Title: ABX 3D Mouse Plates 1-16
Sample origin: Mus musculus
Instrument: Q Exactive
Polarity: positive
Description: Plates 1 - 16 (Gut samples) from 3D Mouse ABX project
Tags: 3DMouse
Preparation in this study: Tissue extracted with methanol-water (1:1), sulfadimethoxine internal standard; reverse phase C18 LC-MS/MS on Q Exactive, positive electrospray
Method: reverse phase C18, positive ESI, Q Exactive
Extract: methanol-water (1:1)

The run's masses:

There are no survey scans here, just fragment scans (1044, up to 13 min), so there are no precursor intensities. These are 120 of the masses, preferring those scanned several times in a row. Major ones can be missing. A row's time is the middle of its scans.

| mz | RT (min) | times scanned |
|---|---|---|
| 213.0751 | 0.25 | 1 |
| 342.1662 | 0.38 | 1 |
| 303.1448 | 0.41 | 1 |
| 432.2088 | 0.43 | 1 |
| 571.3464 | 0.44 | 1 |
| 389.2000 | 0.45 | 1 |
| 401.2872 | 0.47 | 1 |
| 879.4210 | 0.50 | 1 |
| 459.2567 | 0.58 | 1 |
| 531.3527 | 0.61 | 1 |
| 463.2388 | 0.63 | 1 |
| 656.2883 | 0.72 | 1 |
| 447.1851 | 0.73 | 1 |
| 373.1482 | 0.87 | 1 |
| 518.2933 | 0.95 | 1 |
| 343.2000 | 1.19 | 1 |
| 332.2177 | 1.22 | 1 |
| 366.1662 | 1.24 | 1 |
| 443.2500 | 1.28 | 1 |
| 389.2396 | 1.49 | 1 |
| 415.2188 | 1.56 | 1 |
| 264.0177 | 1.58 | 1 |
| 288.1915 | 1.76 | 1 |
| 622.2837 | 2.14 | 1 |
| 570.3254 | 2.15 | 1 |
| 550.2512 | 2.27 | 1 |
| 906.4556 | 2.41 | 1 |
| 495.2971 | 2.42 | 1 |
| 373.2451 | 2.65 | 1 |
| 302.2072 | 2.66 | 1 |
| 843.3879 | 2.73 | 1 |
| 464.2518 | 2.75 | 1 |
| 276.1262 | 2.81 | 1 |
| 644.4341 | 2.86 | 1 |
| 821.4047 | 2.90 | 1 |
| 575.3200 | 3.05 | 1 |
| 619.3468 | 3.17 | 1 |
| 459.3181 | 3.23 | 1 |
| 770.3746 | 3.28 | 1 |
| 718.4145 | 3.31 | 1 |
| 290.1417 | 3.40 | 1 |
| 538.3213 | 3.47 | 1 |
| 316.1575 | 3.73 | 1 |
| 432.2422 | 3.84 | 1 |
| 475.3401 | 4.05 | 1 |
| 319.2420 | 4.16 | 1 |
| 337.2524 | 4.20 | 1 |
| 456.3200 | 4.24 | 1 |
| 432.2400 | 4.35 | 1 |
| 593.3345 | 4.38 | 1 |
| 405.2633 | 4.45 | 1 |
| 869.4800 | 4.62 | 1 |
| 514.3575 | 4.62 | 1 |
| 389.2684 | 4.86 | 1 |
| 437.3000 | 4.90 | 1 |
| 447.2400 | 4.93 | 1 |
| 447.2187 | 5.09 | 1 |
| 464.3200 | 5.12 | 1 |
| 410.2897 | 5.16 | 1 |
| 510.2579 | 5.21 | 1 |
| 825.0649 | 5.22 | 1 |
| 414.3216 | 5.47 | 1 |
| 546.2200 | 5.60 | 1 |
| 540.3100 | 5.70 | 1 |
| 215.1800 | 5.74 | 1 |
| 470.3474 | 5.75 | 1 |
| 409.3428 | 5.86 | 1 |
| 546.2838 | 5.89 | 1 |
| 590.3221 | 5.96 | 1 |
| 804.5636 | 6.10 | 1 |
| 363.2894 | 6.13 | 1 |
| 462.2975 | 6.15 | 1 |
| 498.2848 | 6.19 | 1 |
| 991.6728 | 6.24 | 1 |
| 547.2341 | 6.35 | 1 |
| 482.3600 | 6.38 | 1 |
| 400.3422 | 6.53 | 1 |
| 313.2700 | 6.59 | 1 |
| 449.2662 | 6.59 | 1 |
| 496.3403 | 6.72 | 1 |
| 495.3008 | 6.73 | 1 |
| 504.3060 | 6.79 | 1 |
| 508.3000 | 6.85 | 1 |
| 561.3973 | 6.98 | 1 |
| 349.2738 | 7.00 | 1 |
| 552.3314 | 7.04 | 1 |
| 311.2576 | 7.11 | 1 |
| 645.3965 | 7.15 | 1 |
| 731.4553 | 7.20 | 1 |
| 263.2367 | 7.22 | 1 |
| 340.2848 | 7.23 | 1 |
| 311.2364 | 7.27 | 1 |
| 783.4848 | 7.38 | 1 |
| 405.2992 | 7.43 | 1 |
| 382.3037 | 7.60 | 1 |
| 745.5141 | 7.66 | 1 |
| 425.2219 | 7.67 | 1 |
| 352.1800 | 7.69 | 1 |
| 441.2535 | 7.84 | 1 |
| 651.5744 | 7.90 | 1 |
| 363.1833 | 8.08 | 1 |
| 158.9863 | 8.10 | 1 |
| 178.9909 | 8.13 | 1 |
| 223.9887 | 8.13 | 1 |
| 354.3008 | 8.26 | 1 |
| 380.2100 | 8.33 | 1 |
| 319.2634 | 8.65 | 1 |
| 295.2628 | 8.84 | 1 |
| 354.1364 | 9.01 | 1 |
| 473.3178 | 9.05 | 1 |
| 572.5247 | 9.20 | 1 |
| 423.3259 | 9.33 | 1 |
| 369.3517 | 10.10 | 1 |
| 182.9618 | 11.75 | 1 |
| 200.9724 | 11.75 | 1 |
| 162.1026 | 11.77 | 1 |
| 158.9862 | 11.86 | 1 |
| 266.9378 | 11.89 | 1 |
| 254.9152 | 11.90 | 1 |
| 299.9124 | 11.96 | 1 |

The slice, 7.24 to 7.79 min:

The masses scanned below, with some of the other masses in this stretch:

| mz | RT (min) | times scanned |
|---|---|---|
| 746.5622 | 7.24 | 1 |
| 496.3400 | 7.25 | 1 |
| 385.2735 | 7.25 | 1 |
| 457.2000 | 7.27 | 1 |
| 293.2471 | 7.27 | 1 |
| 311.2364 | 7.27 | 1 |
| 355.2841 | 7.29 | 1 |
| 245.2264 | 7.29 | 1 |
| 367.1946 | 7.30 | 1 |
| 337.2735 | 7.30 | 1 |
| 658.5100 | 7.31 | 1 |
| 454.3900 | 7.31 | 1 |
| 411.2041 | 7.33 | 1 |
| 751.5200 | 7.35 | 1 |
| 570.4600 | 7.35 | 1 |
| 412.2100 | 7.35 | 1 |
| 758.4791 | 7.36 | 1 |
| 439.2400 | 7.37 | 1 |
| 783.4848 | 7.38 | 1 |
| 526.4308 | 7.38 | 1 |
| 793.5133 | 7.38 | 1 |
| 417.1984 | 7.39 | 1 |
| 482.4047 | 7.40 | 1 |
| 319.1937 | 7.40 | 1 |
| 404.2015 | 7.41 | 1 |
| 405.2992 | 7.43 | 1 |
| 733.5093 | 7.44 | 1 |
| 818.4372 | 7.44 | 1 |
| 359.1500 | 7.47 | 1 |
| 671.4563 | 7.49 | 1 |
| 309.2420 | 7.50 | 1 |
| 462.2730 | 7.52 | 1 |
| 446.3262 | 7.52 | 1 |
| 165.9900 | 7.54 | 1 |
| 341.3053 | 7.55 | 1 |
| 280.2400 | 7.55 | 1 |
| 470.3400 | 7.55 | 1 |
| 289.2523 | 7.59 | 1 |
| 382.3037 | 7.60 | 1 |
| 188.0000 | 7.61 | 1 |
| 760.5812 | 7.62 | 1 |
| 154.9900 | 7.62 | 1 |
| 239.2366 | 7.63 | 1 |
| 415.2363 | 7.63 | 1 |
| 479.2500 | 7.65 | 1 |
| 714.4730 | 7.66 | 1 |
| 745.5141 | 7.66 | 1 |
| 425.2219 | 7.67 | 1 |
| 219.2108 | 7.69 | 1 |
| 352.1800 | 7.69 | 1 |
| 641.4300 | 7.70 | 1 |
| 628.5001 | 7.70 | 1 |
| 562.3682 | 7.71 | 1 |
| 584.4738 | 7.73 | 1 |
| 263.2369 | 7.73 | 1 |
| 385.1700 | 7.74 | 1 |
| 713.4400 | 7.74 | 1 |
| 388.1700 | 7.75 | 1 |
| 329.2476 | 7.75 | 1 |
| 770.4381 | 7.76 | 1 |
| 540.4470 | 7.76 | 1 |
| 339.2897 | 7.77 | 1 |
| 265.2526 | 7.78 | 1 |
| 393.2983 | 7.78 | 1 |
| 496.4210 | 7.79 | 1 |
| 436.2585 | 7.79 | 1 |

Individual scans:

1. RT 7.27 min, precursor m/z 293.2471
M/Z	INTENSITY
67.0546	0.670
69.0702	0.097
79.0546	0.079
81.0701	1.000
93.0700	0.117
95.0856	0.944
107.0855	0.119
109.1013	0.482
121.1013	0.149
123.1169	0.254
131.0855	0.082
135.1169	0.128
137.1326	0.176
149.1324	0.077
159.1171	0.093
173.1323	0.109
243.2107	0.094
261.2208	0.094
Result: Tentatively the lipid FA 18:3 methyl ester (C19H32O2, [M+H]+).
Annotated peaks: 261.2208 = C18H29O+ (loss of CH4O) | 243.2107 = C18H27+ | 159.1171 = C12H15+ | 149.1324 = C11H17+ (loss of C8H16O2) | 137.1326 = C10H17+ (loss of C9H16O2) | 135.1169 = C10H15+ (loss of C9H18O2) | 131.0855 = C10H11+ | 123.1169 = C9H15+ (loss of C10H18O2) | 121.1013 = C9H13+ (loss of C10H20O2) | 109.1013 = C8H13+ (loss of C11H20O2) | 107.0855 = C8H11+ (loss of C11H22O2) | 95.0856 = C7H11+ (loss of C12H22O2) | 93.0700 = C7H9+ | 81.0701 = C6H9+ | 79.0546 = C6H7+ | 69.0702 = C5H9+ | 67.0546 = C5H7+

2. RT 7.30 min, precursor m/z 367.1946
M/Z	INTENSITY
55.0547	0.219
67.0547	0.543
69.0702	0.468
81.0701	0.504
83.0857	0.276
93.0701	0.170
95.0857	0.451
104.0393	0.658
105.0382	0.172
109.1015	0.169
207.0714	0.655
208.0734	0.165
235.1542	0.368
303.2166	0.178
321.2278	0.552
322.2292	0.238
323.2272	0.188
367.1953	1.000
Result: Fragments with one fitting formula: 109.1015 C8H13+, 95.0857 C7H11+, 93.0701 C7H9+, 83.0857 C6H11+, 81.0701 C6H9+, 69.0702 C5H9+, 67.0547 C5H7+, 55.0547 C4H7+.

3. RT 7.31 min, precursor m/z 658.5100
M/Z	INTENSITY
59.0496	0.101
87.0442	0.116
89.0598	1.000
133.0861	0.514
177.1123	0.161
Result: Ion C33H72NO11+, likely [M+NH4]+ of C33H68O11; structure open.
Annotated peaks: 177.1123 = C8H17O4+ | 133.0861 = C6H13O3+ | 89.0598 = C4H9O2+ | 87.0442 = C4H7O2+ | 59.0496 = C3H7O+
Chance of each structure for C33H68O11 [M+NH4]+: C13-Alcohol-10-ethoxylate, CCCCCCCCCCCCCOCCOCCOCCOCCOCCOCCOCCOCCOCCOCCO: 0.23 | CCCCCCCCCCCC(C)OCCOCCOCCOCCOCCOCCOCCOCCOCCOCCO: 0.20 | CC(C)CCCCCCCCCCOCCOCCOCCOCCOCCOCCOCCOCCOCCOCCO: 0.05 | something else: 0.52

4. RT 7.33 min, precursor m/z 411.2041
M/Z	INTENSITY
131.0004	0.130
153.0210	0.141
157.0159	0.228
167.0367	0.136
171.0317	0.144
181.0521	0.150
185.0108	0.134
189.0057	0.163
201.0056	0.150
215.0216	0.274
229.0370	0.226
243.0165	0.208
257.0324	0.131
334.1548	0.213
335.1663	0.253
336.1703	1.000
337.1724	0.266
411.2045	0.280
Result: Likely metal adduct ion.

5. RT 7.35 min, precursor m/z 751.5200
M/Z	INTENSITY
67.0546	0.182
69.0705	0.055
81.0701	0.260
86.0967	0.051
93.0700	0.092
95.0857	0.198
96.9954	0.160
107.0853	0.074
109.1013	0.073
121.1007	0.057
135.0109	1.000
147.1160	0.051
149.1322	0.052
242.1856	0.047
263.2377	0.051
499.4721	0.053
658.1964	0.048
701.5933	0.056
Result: Fragments with one fitting formula: 149.1322 C11H17+, 109.1013 C8H13+, 107.0853 C8H11+, 95.0857 C7H11+, 93.0700 C7H9+, 86.0967 C5H12N+, 81.0701 C6H9+, 69.0705 C5H9+, 67.0546 C5H7+.

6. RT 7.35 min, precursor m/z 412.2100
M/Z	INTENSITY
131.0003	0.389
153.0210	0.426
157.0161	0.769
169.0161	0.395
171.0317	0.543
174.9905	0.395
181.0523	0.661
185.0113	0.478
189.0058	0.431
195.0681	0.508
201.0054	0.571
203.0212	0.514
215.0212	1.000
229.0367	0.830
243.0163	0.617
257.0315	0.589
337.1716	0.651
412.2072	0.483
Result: Likely metal adduct ion.

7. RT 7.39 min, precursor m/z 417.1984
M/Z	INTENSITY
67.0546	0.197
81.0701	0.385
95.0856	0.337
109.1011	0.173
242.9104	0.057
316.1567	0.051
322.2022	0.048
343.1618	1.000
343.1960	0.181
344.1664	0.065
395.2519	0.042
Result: Fragments with one fitting formula: 109.1011 C8H13+, 95.0856 C7H11+, 81.0701 C6H9+, 67.0546 C5H7+.

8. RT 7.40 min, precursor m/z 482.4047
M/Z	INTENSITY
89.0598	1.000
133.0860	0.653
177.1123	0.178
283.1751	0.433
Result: Ion C25H56NO7+, likely [M+NH4]+ of C25H52O7; structure open.
Annotated peaks: 283.1751 = C12H27O7+ (loss of C13H29N)
Chance of each structure for C25H52O7 [M+NH4]+: CCCCCCCCCCCCCOCCOCCOCCOCCOCCOCCO: 0.27 | CCCCCCCCCCCC(C)OCCOCCOCCOCCOCCOCCO (in silico): 0.08 | something else: 0.65

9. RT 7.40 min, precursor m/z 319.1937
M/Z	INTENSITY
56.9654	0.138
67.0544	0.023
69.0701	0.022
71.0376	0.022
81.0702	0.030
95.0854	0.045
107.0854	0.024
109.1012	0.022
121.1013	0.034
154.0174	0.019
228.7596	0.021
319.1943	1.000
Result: Fragments with one fitting formula: 121.1013 C9H13+, 109.1012 C8H13+, 107.0854 C8H11+, 95.0854 C7H11+, 81.0702 C6H9+, 69.0701 C5H9+, 67.0544 C5H7+.

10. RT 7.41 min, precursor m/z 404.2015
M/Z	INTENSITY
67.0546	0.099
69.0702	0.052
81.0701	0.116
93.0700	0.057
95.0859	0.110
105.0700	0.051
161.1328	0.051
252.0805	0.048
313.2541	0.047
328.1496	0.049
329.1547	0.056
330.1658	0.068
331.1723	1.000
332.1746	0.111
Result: Fragments with one fitting formula: 161.1328 C12H17+, 105.0700 C8H9+, 95.0859 C7H11+, 93.0700 C7H9+, 81.0701 C6H9+, 69.0702 C5H9+, 67.0546 C5H7+.

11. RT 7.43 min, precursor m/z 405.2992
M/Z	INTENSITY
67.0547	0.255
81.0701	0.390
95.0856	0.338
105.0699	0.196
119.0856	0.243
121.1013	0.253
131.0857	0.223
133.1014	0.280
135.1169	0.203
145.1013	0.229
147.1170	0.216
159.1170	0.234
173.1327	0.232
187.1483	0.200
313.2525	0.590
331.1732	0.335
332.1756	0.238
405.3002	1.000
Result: Ion C25H41O4+, likely [M+H]+ of C25H40O4; structure open.
Annotated peaks: 405.3002 = C25H41O4+ (precursor) | 313.2525 = C22H33O+ (loss of C3H8O3) | 187.1483 = C14H19+ | 173.1327 = C13H17+ | 159.1170 = C12H15+ | 147.1170 = C11H15+ | 145.1013 = C11H13+ | 135.1169 = C10H15+ | 133.1014 = C10H13+ | 131.0857 = C10H11+ | 121.1013 = C9H13+ | 119.0856 = C9H11+ | 105.0699 = C8H9+ | 95.0856 = C7H11+ | 81.0701 = C6H9+ | 67.0547 = C5H7+

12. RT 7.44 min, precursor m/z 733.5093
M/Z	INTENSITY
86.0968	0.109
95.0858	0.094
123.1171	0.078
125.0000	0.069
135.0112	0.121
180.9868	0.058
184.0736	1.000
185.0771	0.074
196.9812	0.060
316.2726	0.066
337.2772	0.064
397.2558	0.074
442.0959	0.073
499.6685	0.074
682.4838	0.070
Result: Fragments with one fitting formula: 123.1171 C9H15+, 95.0858 C7H11+, 86.0968 C5H12N+.

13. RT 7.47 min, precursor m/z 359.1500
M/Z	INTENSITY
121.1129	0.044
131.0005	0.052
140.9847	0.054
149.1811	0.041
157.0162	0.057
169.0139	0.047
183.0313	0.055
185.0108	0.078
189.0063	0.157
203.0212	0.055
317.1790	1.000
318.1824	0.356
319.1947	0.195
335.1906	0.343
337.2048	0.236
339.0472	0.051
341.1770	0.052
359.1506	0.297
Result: Likely metal adduct ion. A better scan would help confirm this.

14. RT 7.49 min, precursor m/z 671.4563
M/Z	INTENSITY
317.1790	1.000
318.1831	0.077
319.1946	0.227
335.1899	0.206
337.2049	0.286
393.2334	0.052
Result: Candidate ion formulas, none certain: C37H69O6P2+ 0.33.

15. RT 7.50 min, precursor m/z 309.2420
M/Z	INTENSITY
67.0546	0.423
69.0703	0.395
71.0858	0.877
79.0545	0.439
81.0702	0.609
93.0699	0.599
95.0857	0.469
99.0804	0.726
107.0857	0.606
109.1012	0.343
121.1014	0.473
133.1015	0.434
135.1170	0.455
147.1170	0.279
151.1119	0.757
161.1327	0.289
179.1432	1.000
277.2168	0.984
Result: Tentatively the lipid FA 18:3;O methyl ester (C19H32O3, [M+H]+).
Annotated peaks: 277.2168 = C18H29O2+ (loss of CH4O) | 179.1432 = C12H19O+ (loss of C7H14O2) | 161.1327 = C12H17+ (loss of C7H16O3) | 151.1119 = C10H15O+ (loss of C9H18O2) | 147.1170 = C11H15+ (loss of C8H18O3) | 135.1170 = C10H15+ (loss of C9H18O3) | 133.1015 = C10H13+ (loss of C9H20O3) | 121.1014 = C9H13+ (loss of C10H20O3) | 109.1012 = C8H13+ | 107.0857 = C8H11+ | 99.0804 = C6H11O+ | 95.0857 = C7H11+ | 93.0699 = C7H9+ | 81.0702 = C6H9+ | 79.0545 = C6H7+ | 71.0858 = C5H11+ | 69.0703 = C5H9+ | 67.0546 = C5H7+

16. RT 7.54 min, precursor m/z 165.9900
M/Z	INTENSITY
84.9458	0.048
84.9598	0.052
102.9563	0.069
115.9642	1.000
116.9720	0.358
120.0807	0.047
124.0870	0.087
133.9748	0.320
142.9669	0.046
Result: Likely inorganic or metal-containing ion.

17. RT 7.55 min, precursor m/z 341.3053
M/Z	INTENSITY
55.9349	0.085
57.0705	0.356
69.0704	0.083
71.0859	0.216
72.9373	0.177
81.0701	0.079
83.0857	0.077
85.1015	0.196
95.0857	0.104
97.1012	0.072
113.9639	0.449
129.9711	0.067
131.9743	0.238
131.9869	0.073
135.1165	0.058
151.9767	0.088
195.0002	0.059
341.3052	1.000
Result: Composition C21H41O3+; not identified further.

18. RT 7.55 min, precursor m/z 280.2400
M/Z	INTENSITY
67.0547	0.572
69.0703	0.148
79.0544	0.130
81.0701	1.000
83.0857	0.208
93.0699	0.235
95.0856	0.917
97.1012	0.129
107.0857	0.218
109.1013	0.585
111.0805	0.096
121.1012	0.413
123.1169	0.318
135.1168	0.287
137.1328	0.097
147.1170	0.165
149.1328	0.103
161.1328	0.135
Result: Fragments with one fitting formula: 161.1328 C12H17+, 149.1328 C11H17+, 147.1170 C11H15+, 137.1328 C10H17+, 135.1168 C10H15+, 123.1169 C9H15+, 121.1012 C9H13+, 111.0805 C7H11O+, 109.1013 C8H13+, 107.0857 C8H11+, 97.1012 C7H13+, 95.0856 C7H11+, 93.0699 C7H9+, 83.0857 C6H11+, 81.0701 C6H9+, 79.0544 C6H7+, 69.0703 C5H9+, 67.0547 C5H7+.

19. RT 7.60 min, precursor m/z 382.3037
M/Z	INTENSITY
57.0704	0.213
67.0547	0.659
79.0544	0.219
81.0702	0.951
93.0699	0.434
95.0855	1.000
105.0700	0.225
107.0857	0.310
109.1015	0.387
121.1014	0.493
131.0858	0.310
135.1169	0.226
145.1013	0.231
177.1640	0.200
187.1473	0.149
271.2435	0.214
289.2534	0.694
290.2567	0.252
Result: Tentatively the lipid MG 20:3 (C23H40O4, [M+H]+). The selected precursor is its M+1 isotope peak.

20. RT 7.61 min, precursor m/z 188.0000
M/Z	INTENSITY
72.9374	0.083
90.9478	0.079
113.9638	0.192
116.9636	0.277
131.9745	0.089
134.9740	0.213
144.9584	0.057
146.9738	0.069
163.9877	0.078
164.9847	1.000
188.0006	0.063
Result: Likely inorganic or metal-containing ion.

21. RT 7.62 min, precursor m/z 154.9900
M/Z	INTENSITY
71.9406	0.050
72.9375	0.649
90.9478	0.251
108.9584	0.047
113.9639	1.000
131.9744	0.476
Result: Likely inorganic or metal-containing ion.

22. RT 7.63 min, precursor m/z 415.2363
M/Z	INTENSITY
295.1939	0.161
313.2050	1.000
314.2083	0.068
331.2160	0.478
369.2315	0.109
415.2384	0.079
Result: Losses from the precursor: CH2O2 to 369.2315. Candidate ion formulas, none certain: C19H35N4O4S+ 0.11.

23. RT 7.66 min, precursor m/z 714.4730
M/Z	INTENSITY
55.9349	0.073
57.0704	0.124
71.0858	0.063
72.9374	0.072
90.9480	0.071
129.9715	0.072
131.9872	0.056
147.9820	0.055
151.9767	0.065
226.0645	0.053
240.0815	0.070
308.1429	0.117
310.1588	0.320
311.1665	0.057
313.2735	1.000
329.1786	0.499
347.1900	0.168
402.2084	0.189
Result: Fragments with one fitting formula: 71.0858 C5H11+, 57.0704 C4H9+.

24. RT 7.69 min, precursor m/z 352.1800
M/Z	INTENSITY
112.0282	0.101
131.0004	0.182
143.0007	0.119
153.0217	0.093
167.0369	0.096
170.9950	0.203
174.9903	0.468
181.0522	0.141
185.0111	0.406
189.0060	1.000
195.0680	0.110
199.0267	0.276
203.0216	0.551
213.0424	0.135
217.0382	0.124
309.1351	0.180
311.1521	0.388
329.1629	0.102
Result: Likely metal adduct ion.

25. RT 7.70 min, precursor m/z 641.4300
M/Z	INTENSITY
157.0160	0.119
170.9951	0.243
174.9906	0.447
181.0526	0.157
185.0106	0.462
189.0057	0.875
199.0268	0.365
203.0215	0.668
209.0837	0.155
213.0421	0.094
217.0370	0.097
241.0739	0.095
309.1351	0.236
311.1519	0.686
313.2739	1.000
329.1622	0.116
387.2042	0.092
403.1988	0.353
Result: Best ion formula, uncertain: C34H62N2O7P+. This ion alone may not settle the call.
Annotated peaks: 403.1988 = C18H32N2O6P+ | 387.2042 = C18H32N2O5P+ | 329.1622 = C15H26N2O4P+ | 313.2739 = C19H37O3+ | 311.1519 = C15H24N2O3P+ | 241.0739 = C10H14N2O3P+ | 217.0370 = C7H10N2O4P+ | 213.0421 = C8H10N2O3P+ | 203.0215 = C6H8N2O4P+ | 199.0268 = C7H8N2O3P+ | 189.0057 = C5H6N2O4P+ | 185.0106 = C6H6N2O3P+ | 174.9906 = C4H4N2O4P+ | 170.9951 = C5H4N2O3P+

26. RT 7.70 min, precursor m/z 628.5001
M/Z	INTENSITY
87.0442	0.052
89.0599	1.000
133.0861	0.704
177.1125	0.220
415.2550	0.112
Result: [M+NH4]+ of C32H66O10; a weak lead is CCCCCCCCCCCCCCOCCOCCOCCOCCOCCOCCOCCOCCOCCO or something close to it.
Annotated peaks: 415.2550 = C18H39O10+ | 177.1125 = C8H17O4+ | 133.0861 = C6H13O3+ | 89.0599 = C4H9O2+ | 87.0442 = C4H7O2+

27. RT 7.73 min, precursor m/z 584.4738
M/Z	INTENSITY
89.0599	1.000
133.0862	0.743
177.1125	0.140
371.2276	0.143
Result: [M+NH4]+ of C30H62O9; a weak lead is CCCCCCCCCCCCCCOCCOCCOCCOCCOCCOCCOCCOCCO or something close to it.
Annotated peaks: 371.2276 = C16H35O9+ | 177.1125 = C8H17O4+ | 133.0862 = C6H13O3+ | 89.0599 = C4H9O2+

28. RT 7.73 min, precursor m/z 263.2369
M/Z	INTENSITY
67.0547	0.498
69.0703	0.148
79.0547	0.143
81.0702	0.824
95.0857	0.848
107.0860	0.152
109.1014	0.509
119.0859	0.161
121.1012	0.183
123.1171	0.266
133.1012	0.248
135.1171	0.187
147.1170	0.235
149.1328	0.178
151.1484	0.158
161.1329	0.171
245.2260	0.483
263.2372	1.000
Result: Composition C18H31O+; not identified further.
Annotated peaks: 263.2372 = C18H31O+ (precursor) | 245.2260 = C18H29+ (loss of H2O) | 161.1329 = C12H17+ (loss of C6H14O) | 151.1484 = C11H19+ (loss of C7H12O) | 149.1328 = C11H17+ (loss of C7H14O) | 147.1170 = C11H15+ (loss of C7H16O) | 135.1171 = C10H15+ (loss of C8H16O) | 133.1012 = C10H13+ (loss of C8H18O) | 123.1171 = C9H15+ (loss of C9H16O) | 121.1012 = C9H13+ (loss of C9H18O) | 119.0859 = C9H11+ (loss of C9H20O) | 109.1014 = C8H13+ (loss of C10H18O) | 107.0860 = C8H11+ (loss of C10H20O) | 95.0857 = C7H11+ (loss of C11H20O) | 81.0702 = C6H9+ (loss of C12H22O) | 79.0547 = C6H7+ (loss of C12H24O) | 69.0703 = C5H9+ (loss of C13H22O) | 67.0547 = C5H7+ (loss of C13H24O)

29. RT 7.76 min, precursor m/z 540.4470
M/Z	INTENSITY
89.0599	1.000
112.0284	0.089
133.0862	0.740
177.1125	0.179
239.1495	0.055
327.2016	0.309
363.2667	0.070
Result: [M+NH4]+ of C28H58O8; a weak lead is CCCCCCCCCCCCCCOCCOCCOCCOCCOCCOCCOCCO or something close to it.
Annotated peaks: 327.2016 = C14H31O8+ | 239.1495 = C10H23O6+

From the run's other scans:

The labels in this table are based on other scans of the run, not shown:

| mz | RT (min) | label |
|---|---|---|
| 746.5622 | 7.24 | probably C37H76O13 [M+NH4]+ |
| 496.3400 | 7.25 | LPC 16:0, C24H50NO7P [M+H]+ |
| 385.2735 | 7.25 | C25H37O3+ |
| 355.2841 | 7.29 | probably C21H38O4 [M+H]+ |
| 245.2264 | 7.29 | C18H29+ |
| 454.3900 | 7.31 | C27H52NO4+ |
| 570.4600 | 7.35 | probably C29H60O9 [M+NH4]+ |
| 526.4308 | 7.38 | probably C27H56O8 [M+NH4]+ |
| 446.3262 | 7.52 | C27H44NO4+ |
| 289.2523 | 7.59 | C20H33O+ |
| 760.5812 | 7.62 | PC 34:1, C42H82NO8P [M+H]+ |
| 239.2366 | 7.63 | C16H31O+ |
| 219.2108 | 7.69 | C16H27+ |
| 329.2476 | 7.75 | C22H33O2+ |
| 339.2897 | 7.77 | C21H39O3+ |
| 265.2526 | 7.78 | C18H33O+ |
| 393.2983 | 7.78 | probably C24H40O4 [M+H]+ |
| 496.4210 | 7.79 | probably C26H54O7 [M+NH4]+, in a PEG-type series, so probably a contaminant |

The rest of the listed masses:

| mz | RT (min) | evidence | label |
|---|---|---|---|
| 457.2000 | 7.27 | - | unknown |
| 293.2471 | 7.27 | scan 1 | tentatively FA 18:3 methyl ester, C19H32O2 [M+H]+ |
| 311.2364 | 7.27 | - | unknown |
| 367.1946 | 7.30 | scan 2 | unknown |
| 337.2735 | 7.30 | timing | probably [M+H-H2O]+ of the molecule that gives 355.2841 (C21H38O4) |
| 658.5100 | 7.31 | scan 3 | probably C33H68O11 [M+NH4]+ |
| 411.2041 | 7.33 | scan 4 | probably a metal adduct ion |
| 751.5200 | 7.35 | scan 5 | unknown |
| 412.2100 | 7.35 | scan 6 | probably a metal adduct ion |
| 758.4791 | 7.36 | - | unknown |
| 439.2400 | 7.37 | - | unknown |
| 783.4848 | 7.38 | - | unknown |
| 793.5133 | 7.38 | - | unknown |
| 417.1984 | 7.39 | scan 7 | unknown |
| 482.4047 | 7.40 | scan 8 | probably C25H52O7 [M+NH4]+ |
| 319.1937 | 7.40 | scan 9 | unknown |
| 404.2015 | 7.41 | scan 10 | unknown |
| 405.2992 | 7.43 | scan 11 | probably C25H40O4 [M+H]+ |
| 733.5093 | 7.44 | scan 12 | unknown |
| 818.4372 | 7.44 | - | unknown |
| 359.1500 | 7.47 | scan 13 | probably a metal adduct ion |
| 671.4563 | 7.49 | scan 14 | unknown |
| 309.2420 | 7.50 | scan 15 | tentatively FA 18:3;O methyl ester, C19H32O3 [M+H]+ |
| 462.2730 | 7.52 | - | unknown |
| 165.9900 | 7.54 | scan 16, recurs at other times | probably an inorganic or metal-containing ion (perhaps background, or a peak's tail) |
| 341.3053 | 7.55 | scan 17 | probably C21H41O3+ |
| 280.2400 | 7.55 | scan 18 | unknown |
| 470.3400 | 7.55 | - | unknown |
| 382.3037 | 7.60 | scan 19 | perhaps an isotope peak of C23H41O4+ |
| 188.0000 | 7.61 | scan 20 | probably an inorganic or metal-containing ion |
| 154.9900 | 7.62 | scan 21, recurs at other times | probably an inorganic or metal-containing ion (perhaps background, or a peak's tail) |
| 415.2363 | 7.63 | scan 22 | unknown |
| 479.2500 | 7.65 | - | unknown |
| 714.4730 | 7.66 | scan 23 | unknown |
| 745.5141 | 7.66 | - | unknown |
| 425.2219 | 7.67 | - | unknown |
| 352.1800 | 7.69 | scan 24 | probably a metal adduct ion |
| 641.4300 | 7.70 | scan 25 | tentatively C34H62N2O7P+ |
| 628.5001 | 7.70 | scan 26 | tentatively CCCCCCCCCCCCCCOCCOCCOCCOCCOCCOCCOCCOCCOCCO or an isomer, C32H66O10 [M+NH4]+, usually a lab contaminant |
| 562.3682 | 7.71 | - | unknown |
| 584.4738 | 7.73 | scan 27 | tentatively CCCCCCCCCCCCCCOCCOCCOCCOCCOCCOCCOCCOCCO or an isomer, C30H62O9 [M+NH4]+, usually a lab contaminant |
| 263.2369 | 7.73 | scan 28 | C18H31O+ |
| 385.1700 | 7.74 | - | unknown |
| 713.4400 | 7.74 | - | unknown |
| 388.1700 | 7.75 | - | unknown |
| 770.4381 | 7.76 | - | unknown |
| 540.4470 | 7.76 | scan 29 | tentatively CCCCCCCCCCCCCCOCCOCCOCCOCCOCCOCCOCCO or an isomer, C28H58O8 [M+NH4]+, usually a lab contaminant |
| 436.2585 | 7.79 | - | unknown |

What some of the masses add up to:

- At 7.29 min, 2 masses probably come from one molecule, C21H38O4: 355.2841 [M+H]+ and 337.2735 [M+H-H2O]+.